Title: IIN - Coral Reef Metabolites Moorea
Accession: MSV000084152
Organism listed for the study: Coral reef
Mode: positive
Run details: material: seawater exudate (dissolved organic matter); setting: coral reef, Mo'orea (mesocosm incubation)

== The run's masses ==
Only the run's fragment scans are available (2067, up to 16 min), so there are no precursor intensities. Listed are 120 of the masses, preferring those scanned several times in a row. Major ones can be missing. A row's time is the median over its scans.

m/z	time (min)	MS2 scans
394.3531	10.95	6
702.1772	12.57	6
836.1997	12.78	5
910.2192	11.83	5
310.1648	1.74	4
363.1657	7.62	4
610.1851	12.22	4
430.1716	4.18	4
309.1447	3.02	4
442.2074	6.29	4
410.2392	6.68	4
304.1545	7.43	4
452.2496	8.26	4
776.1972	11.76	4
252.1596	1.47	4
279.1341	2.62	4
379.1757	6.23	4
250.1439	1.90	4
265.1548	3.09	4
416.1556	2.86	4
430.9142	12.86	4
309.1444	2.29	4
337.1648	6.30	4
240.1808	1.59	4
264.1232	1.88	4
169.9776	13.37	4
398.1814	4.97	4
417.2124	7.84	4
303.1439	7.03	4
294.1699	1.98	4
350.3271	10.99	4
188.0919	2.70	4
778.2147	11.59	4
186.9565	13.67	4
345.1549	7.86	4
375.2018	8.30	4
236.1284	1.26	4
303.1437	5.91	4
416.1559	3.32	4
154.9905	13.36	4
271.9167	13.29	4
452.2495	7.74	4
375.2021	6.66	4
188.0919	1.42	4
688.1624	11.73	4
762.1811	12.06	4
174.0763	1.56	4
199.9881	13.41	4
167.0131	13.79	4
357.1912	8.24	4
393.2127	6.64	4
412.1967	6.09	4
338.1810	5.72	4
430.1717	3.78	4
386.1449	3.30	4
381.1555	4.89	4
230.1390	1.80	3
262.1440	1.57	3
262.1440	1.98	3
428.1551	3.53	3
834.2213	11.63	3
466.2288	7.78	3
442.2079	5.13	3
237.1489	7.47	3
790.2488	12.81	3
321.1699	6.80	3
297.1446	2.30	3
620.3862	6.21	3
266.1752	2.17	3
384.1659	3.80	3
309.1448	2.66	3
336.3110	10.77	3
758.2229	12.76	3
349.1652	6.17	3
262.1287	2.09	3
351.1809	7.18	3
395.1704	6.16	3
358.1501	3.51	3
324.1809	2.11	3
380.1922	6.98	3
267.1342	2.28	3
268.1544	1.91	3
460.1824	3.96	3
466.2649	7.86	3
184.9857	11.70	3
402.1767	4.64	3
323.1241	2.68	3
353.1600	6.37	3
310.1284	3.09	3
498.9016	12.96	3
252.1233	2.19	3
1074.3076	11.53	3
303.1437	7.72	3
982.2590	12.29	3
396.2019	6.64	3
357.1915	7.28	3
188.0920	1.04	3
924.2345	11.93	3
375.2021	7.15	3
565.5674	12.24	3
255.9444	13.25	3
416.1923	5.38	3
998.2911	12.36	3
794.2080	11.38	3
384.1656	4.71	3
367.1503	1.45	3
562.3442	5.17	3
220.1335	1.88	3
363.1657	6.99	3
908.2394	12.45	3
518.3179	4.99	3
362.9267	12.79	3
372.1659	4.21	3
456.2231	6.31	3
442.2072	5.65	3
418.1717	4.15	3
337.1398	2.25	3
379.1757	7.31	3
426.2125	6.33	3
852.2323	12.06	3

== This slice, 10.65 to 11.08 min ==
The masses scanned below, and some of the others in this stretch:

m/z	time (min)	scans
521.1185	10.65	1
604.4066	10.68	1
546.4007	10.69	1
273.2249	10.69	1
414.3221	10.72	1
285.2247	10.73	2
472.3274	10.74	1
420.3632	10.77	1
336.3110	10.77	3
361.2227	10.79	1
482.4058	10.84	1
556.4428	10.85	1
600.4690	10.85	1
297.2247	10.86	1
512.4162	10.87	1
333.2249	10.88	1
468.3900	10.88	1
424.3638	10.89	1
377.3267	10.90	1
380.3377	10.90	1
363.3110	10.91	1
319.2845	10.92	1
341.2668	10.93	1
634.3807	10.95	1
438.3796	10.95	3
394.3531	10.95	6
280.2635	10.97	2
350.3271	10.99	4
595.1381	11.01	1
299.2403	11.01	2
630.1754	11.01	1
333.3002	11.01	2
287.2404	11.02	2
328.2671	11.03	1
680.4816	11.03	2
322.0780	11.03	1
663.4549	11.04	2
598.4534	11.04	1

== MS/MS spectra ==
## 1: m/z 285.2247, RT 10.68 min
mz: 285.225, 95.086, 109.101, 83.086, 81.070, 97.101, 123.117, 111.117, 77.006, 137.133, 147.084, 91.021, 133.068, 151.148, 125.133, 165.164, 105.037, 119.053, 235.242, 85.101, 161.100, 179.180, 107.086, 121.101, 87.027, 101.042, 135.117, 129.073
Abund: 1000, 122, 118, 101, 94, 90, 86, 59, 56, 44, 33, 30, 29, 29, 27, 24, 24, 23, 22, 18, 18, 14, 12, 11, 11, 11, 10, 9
Likely formula C17H32OS ([M+H]+, ion C17H33OS+).
Peaks: 77.006 C2H5OS+; 81.070 C6H9+; 83.086 C6H11+; 85.101 C6H13+; 87.027 C4H7S+; 91.021 C3H7OS+; 95.086 C7H11+; 97.101 C7H13+; 101.042 C5H9S+; 105.037 C4H9OS+; 107.086 C8H11+; 109.101 C8H13+; 111.117 C8H15+; 119.053 C5H11OS+; 121.101 C9H13+; 123.117 C9H15+; 125.133 C9H17+; 129.073 C7H13S+; 133.068 C6H13OS+; 135.117 C10H15+; 137.133 C10H17+; 147.084 C7H15OS+; 151.148 C11H19+; 161.100 C8H17OS+; 165.164 C12H21+; 179.180 C13H23+; 235.242 C17H31+ (H2OS lost); 285.225 precursor

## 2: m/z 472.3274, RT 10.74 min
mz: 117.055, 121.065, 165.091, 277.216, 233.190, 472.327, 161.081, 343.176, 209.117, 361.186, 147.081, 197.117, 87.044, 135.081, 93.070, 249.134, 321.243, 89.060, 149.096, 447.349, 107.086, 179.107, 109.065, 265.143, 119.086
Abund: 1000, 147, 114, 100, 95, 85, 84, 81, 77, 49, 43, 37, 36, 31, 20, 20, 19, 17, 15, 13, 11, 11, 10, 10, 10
Likely formula C25H42O7 ([M+NH4]+, ion C25H46NO7+). Class: Benzene and substituted derivatives.
Peaks: 117.055 C5H9O3+; 121.065 C8H9O+; 147.081 C10H11O+; 161.081 C7H13O4+; 165.091 C10H13O2+; 209.117 C12H17O3+; 233.190 C16H25O+; 277.216 C18H29O2+; 343.176 C17H27O7+; 472.327 precursor
Structure candidates for C25H42O7 [M+NH4]+, most likely first: COC(=O)COCCOCCOCCOCCOc1ccc(C(C)(C)CC(C)(C)C)cc1 (in silico) (21%); CCCCCCCCc1ccc(OCCOCCOCCOCCOCC(=O)OC)cc1 (4%); other (75%)

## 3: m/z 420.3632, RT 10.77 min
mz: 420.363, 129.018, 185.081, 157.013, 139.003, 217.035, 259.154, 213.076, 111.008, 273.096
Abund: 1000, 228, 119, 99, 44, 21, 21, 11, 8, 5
Low-mass fragments fit 157.013 C6H5O5+, 129.018 C5H5O4+.

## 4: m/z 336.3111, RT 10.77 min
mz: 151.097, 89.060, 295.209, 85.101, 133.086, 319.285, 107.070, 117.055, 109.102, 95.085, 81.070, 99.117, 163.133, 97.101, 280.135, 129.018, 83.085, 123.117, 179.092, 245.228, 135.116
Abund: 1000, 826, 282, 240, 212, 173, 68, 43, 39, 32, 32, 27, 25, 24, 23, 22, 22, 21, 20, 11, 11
[M+NH4]+ of C18H38O4; probably Triethylene Glycol Monododecyl Ether, CCCCCCCCCCCCOCCOCCOCCO or a near isomer.
Peaks: 85.101 C6H13+; 107.070 C4H11O3+; 117.055 C5H9O3+; 151.097 C6H15O4+; 319.285 C18H39O4+ (NH3 lost)

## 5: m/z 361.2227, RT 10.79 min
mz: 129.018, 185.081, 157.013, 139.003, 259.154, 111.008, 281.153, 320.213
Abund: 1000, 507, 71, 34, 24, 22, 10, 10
C18H32O7, seen as [M+H]+. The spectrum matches Tributyl citrate, C(CCC)OC(=O)CC(O)(CC(=O)OCCCC)C(=O)OCCCC (MSI level 2).
Peaks: 111.008 C5H3O3+; 129.018 C5H5O4+; 157.013 C6H5O5+; 185.081 C9H13O4+

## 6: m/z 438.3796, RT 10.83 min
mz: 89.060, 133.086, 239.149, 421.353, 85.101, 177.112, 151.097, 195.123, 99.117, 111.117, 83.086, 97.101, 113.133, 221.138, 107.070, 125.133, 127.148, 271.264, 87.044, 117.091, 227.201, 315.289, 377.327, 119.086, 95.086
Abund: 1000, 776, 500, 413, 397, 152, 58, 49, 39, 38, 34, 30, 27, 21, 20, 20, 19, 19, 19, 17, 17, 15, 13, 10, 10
Likely formula C23H48O6 ([M+NH4]+, ion C23H52NO6+). Class: Organooxygen compounds.
Peaks: 85.101 C6H13+; 151.097 C6H15O4+; 195.123 C8H19O5+; 239.149 C10H23O6+; 421.353 C23H49O6+ (NH3 lost)

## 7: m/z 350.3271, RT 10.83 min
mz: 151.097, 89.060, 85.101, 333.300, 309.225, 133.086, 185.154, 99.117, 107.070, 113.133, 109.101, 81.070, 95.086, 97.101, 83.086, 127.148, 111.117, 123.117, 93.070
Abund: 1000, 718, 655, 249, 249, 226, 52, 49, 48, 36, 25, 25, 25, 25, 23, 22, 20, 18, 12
[M+NH4]+ of C19H40O4; a weak lead is 2-[2-(2-tridecoxyethoxy)ethoxy]ethanol, CCCCCCCCCCCCCOCCOCCOCCO or something close to it. Class: Organooxygen compounds.
Peaks: 85.101 C6H13+; 99.117 C7H15+; 107.070 C4H11O3+; 151.097 C6H15O4+; 185.154 C11H21O2+; 333.300 C19H41O4+ (NH3 lost)

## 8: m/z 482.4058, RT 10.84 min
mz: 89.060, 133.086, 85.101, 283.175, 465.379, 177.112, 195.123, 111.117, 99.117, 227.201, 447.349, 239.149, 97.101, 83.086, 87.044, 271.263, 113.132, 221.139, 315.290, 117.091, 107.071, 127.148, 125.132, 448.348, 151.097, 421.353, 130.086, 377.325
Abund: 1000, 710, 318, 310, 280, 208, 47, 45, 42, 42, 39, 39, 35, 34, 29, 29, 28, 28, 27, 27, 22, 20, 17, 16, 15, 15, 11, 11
Likely formula C25H52O7 ([M+NH4]+, ion C25H56NO7+). Class: Organooxygen compounds.
Peaks: 85.101 C6H13+; 99.117 C7H15+; 111.117 C8H15+; 195.123 C8H19O5+; 227.201 C14H27O2+; 283.175 C12H27O7+; 465.379 C25H53O7+ (NH3 lost)

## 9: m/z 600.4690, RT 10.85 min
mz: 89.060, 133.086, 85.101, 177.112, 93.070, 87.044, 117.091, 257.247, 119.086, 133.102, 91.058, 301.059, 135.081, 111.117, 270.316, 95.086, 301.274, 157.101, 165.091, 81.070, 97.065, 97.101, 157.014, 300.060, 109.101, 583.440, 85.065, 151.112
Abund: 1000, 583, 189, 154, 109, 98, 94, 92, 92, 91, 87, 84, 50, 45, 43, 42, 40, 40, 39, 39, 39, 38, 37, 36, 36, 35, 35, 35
[M+NH4]+ of C30H62O10; probably Polidocanol, CCCCCCCCCCCCOCCOCCOCCOCCOCCOCCOCCOCCOCCO or a near isomer.
Peaks: 85.101 C6H13+; 87.044 C4H7O2+; 89.060 C4H9O2+; 93.070 C7H9+; 95.086 C7H11+; 111.117 C8H15+; 117.091 C6H13O2+; 119.086 C9H11+; 133.086 C6H13O3+; 133.102 C10H13+; 135.081 C9H11O+; 177.112 C8H17O4+; 257.247 C16H33O2+; 270.316 C18H40N+; 301.274 C18H37O3+
Structure candidates for C30H62O10 [M+NH4]+, most likely first: Polidocanol, CCCCCCCCCCCCOCCOCCOCCOCCOCCOCCOCCOCCOCCO (27%); other (73%)

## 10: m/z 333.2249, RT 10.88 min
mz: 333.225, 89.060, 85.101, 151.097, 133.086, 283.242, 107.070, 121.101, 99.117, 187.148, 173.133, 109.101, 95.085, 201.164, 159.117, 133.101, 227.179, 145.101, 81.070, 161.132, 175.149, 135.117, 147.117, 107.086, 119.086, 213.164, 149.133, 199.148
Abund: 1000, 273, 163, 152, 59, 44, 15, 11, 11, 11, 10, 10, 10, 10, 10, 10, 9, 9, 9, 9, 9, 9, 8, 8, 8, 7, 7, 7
Low-mass fragments fit 151.097 C6H15O4+, 133.086 C6H13O3+, 107.070 C4H11O3+, 89.060 C4H9O2+, 85.101 C6H13+. Often a marker: 133.086 (polyethylene glycol unit), 89.060 (polyethylene glycol unit); isomers are possible.

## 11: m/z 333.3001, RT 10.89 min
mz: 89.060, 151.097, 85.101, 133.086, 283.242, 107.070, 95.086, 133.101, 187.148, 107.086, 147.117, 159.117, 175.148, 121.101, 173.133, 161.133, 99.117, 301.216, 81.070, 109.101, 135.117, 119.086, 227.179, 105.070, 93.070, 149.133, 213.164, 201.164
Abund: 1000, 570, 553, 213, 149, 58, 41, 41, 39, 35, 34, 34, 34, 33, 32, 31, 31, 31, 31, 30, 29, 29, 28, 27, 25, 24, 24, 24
Appears at about the same time as scan 7, and the two masses fit one molecule, C19H40O4, as [M+NH4]+ there and [M+H]+ here. The ion is then C19H41O4+.
Peaks: 85.101 C6H13+; 95.086 C7H11+; 107.070 C4H11O3+; 133.101 C10H13+; 151.097 C6H15O4+

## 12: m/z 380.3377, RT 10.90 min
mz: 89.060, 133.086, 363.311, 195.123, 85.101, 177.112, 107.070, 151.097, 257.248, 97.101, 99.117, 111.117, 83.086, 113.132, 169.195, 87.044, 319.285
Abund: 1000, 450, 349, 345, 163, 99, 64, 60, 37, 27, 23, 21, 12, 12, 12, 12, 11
[M+NH4]+ of C20H42O5; probably 3,6,9,12-Tetraoxatetracosan-1-ol, CCCCCCCCCCCCOCCOCCOCCOCCO or a near isomer. Class: Organooxygen compounds.
Peaks: 85.101 C6H13+; 107.070 C4H11O3+; 151.097 C6H15O4+; 195.123 C8H19O5+; 363.311 C20H43O5+ (NH3 lost)

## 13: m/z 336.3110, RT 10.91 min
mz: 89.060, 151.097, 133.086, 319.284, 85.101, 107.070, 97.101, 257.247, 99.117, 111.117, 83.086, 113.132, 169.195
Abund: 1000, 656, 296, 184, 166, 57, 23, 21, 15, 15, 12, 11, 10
[M+NH4]+ of C18H38O4; probably Triethylene Glycol Monododecyl Ether, CCCCCCCCCCCCOCCOCCOCCO or a near isomer.
Peaks: 85.101 C6H13+; 107.070 C4H11O3+; 151.097 C6H15O4+; 319.284 C18H39O4+ (NH3 lost)

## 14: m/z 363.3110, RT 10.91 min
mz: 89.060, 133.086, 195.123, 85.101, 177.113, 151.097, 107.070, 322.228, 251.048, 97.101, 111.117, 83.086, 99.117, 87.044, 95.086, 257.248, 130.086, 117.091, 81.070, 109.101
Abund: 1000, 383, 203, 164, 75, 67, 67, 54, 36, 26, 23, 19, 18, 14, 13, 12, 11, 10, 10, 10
Appears at about the same time as scan 12, and together they fit one molecule, C20H42O5, as [M+NH4]+ there and [M+H]+ here. [M+H]+ of C20H42O5; a weak lead is 3,6,9,12-Tetraoxatetracosan-1-ol, CCCCCCCCCCCCOCCOCCOCCOCCO or something close to it. Class: Organooxygen compounds.
Peaks: 85.101 C6H13+; 107.070 C4H11O3+; 151.097 C6H15O4+; 195.123 C8H19O5+
Structure candidates for C20H42O5 [M+H]+, most likely first: 3,6,9,12-Tetraoxatetracosan-1-ol, CCCCCCCCCCCCOCCOCCOCCOCCO (30%); 2-[2-[2-[2-(3-methylundecoxy)ethoxy]ethoxy]ethoxy]ethanol, CCCCCCCCC(C)CCOCCOCCOCCOCCO (3%); other (67%)

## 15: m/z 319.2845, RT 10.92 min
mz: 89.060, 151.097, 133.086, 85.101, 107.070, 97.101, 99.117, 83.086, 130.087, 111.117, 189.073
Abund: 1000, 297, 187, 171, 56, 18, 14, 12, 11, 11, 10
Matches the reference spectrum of Triethylene Glycol Monododecyl Ether. Formula C18H38O4, ion [M+H]+, structure CCCCCCCCCCCCOCCOCCOCCO. Chain isomers are possible.
Peaks: 85.101 C6H13+; 97.101 C7H13+; 99.117 C7H15+; 107.070 C4H11O3+; 111.117 C8H15+; 151.097 C6H15O4+

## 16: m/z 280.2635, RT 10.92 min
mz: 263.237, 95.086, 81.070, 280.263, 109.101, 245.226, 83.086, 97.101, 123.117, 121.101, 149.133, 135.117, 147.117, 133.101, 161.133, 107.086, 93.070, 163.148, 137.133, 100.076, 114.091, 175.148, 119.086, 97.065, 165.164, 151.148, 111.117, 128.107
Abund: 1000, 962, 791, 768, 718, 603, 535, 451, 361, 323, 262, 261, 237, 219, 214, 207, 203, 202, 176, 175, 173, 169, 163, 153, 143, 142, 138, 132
The ion is C18H34NO+.
Peaks: 81.070 C6H9+; 83.086 C6H11+; 93.070 C7H9+; 95.086 C7H11+; 97.065 C6H9O+; 97.101 C7H13+; 100.076 C5H10NO+; 107.086 C8H11+; 109.101 C8H13+; 111.117 C8H15+; 114.091 C6H12NO+; 119.086 C9H11+; 121.101 C9H13+; 123.117 C9H15+; 128.107 C7H14NO+; 133.101 C10H13+; 135.117 C10H15+; 137.133 C10H17+; 147.117 C11H15+; 149.133 C11H17+; 151.148 C11H19+; 163.148 C12H19+; 165.164 C12H21+; 245.226 C18H29+ (H2O + NH3 lost); 263.237 C18H31O+ (NH3 lost); 280.263 precursor

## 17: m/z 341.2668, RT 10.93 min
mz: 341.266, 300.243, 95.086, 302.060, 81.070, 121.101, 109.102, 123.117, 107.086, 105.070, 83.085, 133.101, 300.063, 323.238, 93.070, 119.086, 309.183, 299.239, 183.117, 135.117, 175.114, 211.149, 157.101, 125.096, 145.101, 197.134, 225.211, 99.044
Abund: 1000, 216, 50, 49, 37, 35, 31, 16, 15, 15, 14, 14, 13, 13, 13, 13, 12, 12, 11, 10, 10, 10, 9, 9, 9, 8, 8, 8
Elutes with scan 15, and together they fit one molecule, C18H38O4, as [M+H]+ there and [M+Na]+ here. So this ion is probably C18H38NaO4+.

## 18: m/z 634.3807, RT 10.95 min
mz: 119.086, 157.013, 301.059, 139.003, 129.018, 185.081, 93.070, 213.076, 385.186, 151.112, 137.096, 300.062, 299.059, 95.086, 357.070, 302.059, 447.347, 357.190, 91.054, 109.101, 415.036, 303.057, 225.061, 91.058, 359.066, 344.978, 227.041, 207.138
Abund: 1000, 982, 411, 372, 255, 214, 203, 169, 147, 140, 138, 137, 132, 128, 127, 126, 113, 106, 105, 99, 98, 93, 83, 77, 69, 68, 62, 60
The ion is C31H56NO12+. Class: Carboxylic acids and derivatives.
Peaks: 91.054 C7H7+; 93.070 C7H9+; 95.086 C7H11+; 109.101 C8H13+; 119.086 C9H11+; 129.018 C5H5O4+; 137.096 C9H13O+; 151.112 C10H15O+; 157.013 C6H5O5+; 185.081 C9H13O4+; 207.138 C13H19O2+; 213.076 C10H13O5+; 225.061 C7H13O8+; 300.062 C16H12O6+•; 301.059 C15H11NO6+•; 303.057 C8H15O12+; 357.190 C18H29O7+; 385.186 C19H29O8+; 447.347 C28H47O4+

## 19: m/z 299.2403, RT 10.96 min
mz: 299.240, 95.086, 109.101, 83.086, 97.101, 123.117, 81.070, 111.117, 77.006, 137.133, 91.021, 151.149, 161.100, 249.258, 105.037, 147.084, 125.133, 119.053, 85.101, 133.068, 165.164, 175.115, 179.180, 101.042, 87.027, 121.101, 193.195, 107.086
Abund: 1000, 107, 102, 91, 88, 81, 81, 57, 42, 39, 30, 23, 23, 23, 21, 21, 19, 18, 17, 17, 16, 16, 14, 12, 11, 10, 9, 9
Likely formula C18H34OS ([M+H]+, ion C18H35OS+).
Peaks: 77.006 C2H5OS+; 81.070 C6H9+; 83.086 C6H11+; 85.101 C6H13+; 87.027 C4H7S+; 91.021 C3H7OS+; 95.086 C7H11+; 97.101 C7H13+; 101.042 C5H9S+; 105.037 C4H9OS+; 107.086 C8H11+; 109.101 C8H13+; 111.117 C8H15+; 119.053 C5H11OS+; 121.101 C9H13+; 123.117 C9H15+; 125.133 C9H17+; 133.068 C6H13OS+; 137.133 C10H17+; 147.084 C7H15OS+; 151.149 C11H19+; 161.100 C8H17OS+; 165.164 C12H21+; 175.115 C9H19OS+; 179.180 C13H23+; 193.195 C14H25+; 249.258 C18H33+ (H2OS lost); 299.240 precursor

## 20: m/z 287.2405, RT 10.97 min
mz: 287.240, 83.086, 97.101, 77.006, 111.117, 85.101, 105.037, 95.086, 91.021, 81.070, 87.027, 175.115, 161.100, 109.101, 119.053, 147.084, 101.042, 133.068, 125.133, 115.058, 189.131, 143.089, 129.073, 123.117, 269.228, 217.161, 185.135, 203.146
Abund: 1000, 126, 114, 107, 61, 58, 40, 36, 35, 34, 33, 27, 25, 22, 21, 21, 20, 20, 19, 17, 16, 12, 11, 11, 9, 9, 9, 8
Likely formula C17H34OS ([M+H]+, ion C17H35OS+).
Peaks: 77.006 C2H5OS+; 81.070 C6H9+; 83.086 C6H11+; 85.101 C6H13+; 87.027 C4H7S+; 91.021 C3H7OS+; 95.086 C7H11+; 97.101 C7H13+; 101.042 C5H9S+; 105.037 C4H9OS+; 109.101 C8H13+; 111.117 C8H15+; 115.058 C6H11S+; 119.053 C5H11OS+; 123.117 C9H15+; 125.133 C9H17+; 129.073 C7H13S+; 133.068 C6H13OS+; 143.089 C8H15S+; 147.084 C7H15OS+; 161.100 C8H17OS+; 175.115 C9H19OS+; 189.131 C10H21OS+ (C7H14 lost); 203.146 C11H23OS+ (C6H12 lost); 287.240 precursor

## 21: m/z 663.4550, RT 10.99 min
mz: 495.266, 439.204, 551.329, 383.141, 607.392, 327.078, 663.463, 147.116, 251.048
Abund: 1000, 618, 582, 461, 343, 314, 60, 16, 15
[M+H]+ of Tris(2,4-di-tert-butylphenyl)phosphate (C42H63O4P); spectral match. CC(C)(C)c1ccc(OP(=O)(Oc2ccc(C(C)(C)C)cc2C(C)(C)C)Oc2ccc(C(C)(C)C)cc2C(C)(C)C)c(C(C)(C)C)c1 Stereochemistry is not determined. Class: Organic acids and derivatives / Organic phosphoric acids and derivatives.
Peaks: 383.141 C22H24O4P+; 439.204 C26H32O4P+; 495.266 C30H40O4P+; 551.329 C34H48O4P+; 607.392 C38H56O4P+ (C4H8 lost)

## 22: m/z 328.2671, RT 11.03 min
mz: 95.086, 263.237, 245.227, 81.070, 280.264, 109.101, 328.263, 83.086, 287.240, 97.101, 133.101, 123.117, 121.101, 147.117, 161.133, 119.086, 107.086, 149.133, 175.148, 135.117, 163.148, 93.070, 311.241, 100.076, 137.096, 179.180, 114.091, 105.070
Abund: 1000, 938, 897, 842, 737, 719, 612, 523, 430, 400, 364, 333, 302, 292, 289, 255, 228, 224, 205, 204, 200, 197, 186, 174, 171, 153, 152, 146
The ion is C19H38NOS+. Another ion of the same compound would help confirm this.
Peaks: 81.070 C6H9+; 83.086 C6H11+; 93.070 C7H9+; 95.086 C7H11+; 97.101 C7H13+; 100.076 C5H10NO+; 105.070 C8H9+; 107.086 C8H11+; 109.101 C8H13+; 114.091 C6H12NO+; 119.086 C9H11+; 121.101 C9H13+; 123.117 C9H15+; 133.101 C10H13+; 135.117 C10H15+; 137.096 C9H13O+; 147.117 C11H15+; 149.133 C11H17+; 161.133 C12H17+; 163.148 C12H19+; 175.148 C13H19+; 179.180 C13H23+; 245.227 C18H29+; 263.237 C18H31O+; 280.264 C18H34NO+ (CH4S lost); 287.240 C17H35OS+ (C2H3N lost); 311.241 C19H35OS+ (NH3 lost); 328.263 precursor

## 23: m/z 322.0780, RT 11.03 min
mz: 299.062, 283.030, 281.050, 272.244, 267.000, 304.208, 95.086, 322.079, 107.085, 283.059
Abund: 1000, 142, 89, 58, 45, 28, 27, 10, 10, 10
Likely siloxane background ion.

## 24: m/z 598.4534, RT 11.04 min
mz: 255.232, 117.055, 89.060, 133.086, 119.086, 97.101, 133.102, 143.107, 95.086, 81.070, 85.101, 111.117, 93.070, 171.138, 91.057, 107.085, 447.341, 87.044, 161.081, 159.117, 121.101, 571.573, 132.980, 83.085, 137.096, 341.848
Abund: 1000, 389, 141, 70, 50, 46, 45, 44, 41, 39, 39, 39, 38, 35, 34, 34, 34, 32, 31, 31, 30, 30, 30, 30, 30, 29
Likely formula C30H60O10 ([M+NH4]+, ion C30H64NO10+).
Peaks: 89.060 C4H9O2+; 95.086 C7H11+; 97.101 C7H13+; 117.055 C5H9O3+; 119.086 C9H11+; 133.086 C6H13O3+; 133.102 C10H13+; 143.107 C8H15O2+; 255.232 C16H31O2+
Structure candidates for C30H60O10 [M+NH4]+, most likely first: CCCCCCCCCCCCCC(=O)OCCOCCOCCOCCOCCOCCOCCOCCO (27%); other (73%)

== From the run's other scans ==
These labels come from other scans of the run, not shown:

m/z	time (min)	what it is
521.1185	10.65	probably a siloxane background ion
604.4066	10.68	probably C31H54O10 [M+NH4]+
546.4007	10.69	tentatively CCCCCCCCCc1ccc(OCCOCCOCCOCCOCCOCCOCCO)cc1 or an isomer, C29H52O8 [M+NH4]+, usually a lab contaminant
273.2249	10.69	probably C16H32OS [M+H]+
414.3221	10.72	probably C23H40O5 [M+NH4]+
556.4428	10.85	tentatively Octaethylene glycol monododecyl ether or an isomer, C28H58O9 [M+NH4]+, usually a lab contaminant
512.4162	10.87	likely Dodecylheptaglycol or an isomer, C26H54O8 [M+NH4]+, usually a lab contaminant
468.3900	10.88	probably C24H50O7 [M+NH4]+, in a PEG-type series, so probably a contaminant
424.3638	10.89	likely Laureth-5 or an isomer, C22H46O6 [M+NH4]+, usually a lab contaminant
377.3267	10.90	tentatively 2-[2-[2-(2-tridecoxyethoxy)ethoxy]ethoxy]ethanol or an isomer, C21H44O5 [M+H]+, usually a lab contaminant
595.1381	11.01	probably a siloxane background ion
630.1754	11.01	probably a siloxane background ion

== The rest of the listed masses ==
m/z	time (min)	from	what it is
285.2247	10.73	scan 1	probably C17H32OS [M+H]+
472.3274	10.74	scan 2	probably C25H42O7 [M+NH4]+
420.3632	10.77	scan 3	not assigned
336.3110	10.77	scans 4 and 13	likely Triethylene Glycol Monododecyl Ether or an isomer, C18H38O4 [M+NH4]+, usually a lab contaminant
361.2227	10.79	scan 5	putatively Tributyl citrate, C18H32O7 [M+H]+, usually a lab contaminant
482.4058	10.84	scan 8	probably C25H52O7 [M+NH4]+, in a PEG-type series, so probably a contaminant
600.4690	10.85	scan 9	likely Polidocanol or an isomer, C30H62O10 [M+NH4]+, usually a lab contaminant
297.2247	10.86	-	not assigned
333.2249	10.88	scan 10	not assigned
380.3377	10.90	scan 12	likely 3,6,9,12-Tetraoxatetracosan-1-ol or an isomer, C20H42O5 [M+NH4]+, usually a lab contaminant
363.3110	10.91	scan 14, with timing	probably [M+H]+ of the molecule that gives 380.3377 (likely 3,6,9,12-Tetraoxatetracosan-1-ol or an isomer), usually a lab contaminant
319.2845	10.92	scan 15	putatively Triethylene Glycol Monododecyl Ether or an isomer, C18H38O4 [M+H]+, usually a lab contaminant
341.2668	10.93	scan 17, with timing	probably [M+Na]+ of the molecule that gives 319.2845 (putatively Triethylene Glycol Monododecyl Ether or an isomer), usually a lab contaminant
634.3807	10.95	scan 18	C31H56NO12+
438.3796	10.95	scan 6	probably C23H48O6 [M+NH4]+, in a PEG-type series, so probably a contaminant
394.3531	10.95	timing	probably [M+NH4]+ of the molecule that gives 377.3267 (C21H44O5), usually a lab contaminant
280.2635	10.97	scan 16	C18H34NO+
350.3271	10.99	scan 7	tentatively 2-[2-(2-tridecoxyethoxy)ethoxy]ethanol or an isomer, C19H40O4 [M+NH4]+, usually a lab contaminant
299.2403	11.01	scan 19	probably C18H34OS [M+H]+
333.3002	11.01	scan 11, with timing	probably [M+H]+ of the molecule that gives 350.3271 (tentatively 2-[2-(2-tridecoxyethoxy)ethoxy]ethanol or an isomer), usually a lab contaminant
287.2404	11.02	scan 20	probably C17H34OS [M+H]+
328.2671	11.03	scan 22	probably C19H38NOS+
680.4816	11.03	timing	probably [M+NH4]+ of the molecule that gives 663.4549 (putatively Tris(2,4-di-tert-butylphenyl)phosphate), usually a lab contaminant
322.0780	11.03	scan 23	probably a siloxane background ion
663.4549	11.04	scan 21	putatively Tris(2,4-di-tert-butylphenyl)phosphate, C42H63O4P [M+H]+, usually a lab contaminant
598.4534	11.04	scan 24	probably C30H60O10 [M+NH4]+

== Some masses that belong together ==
- At 10.90 min, 2 masses probably come from one molecule, tentatively 2-[2-[2-(2-tridecoxyethoxy)ethoxy]ethoxy]ethanol or an isomer (C21H44O5), usually a lab contaminant: 377.3267 [M+H]+ and 394.3531 [M+NH4]+.
- At 10.90 min, 2 masses probably come from one molecule, likely 3,6,9,12-Tetraoxatetracosan-1-ol or an isomer (C20H42O5), usually a lab contaminant: 380.3377 [M+NH4]+ and 363.3110 [M+H]+.
- At 10.92 min, 2 masses probably come from one molecule, putatively Triethylene Glycol Monododecyl Ether or an isomer (C18H38O4), usually a lab contaminant: 319.2845 [M+H]+ and 341.2668 [M+Na]+.
- At 10.99 min, 2 masses probably come from one molecule, tentatively 2-[2-(2-tridecoxyethoxy)ethoxy]ethanol or an isomer (C19H40O4), usually a lab contaminant: 350.3271 [M+NH4]+ and 333.3002 [M+H]+.
- At 11.04 min, 2 masses probably come from one molecule, putatively Tris(2,4-di-tert-butylphenyl)phosphate (C42H63O4P), usually a lab contaminant: 663.4549 [M+H]+ and 680.4816 [M+NH4]+.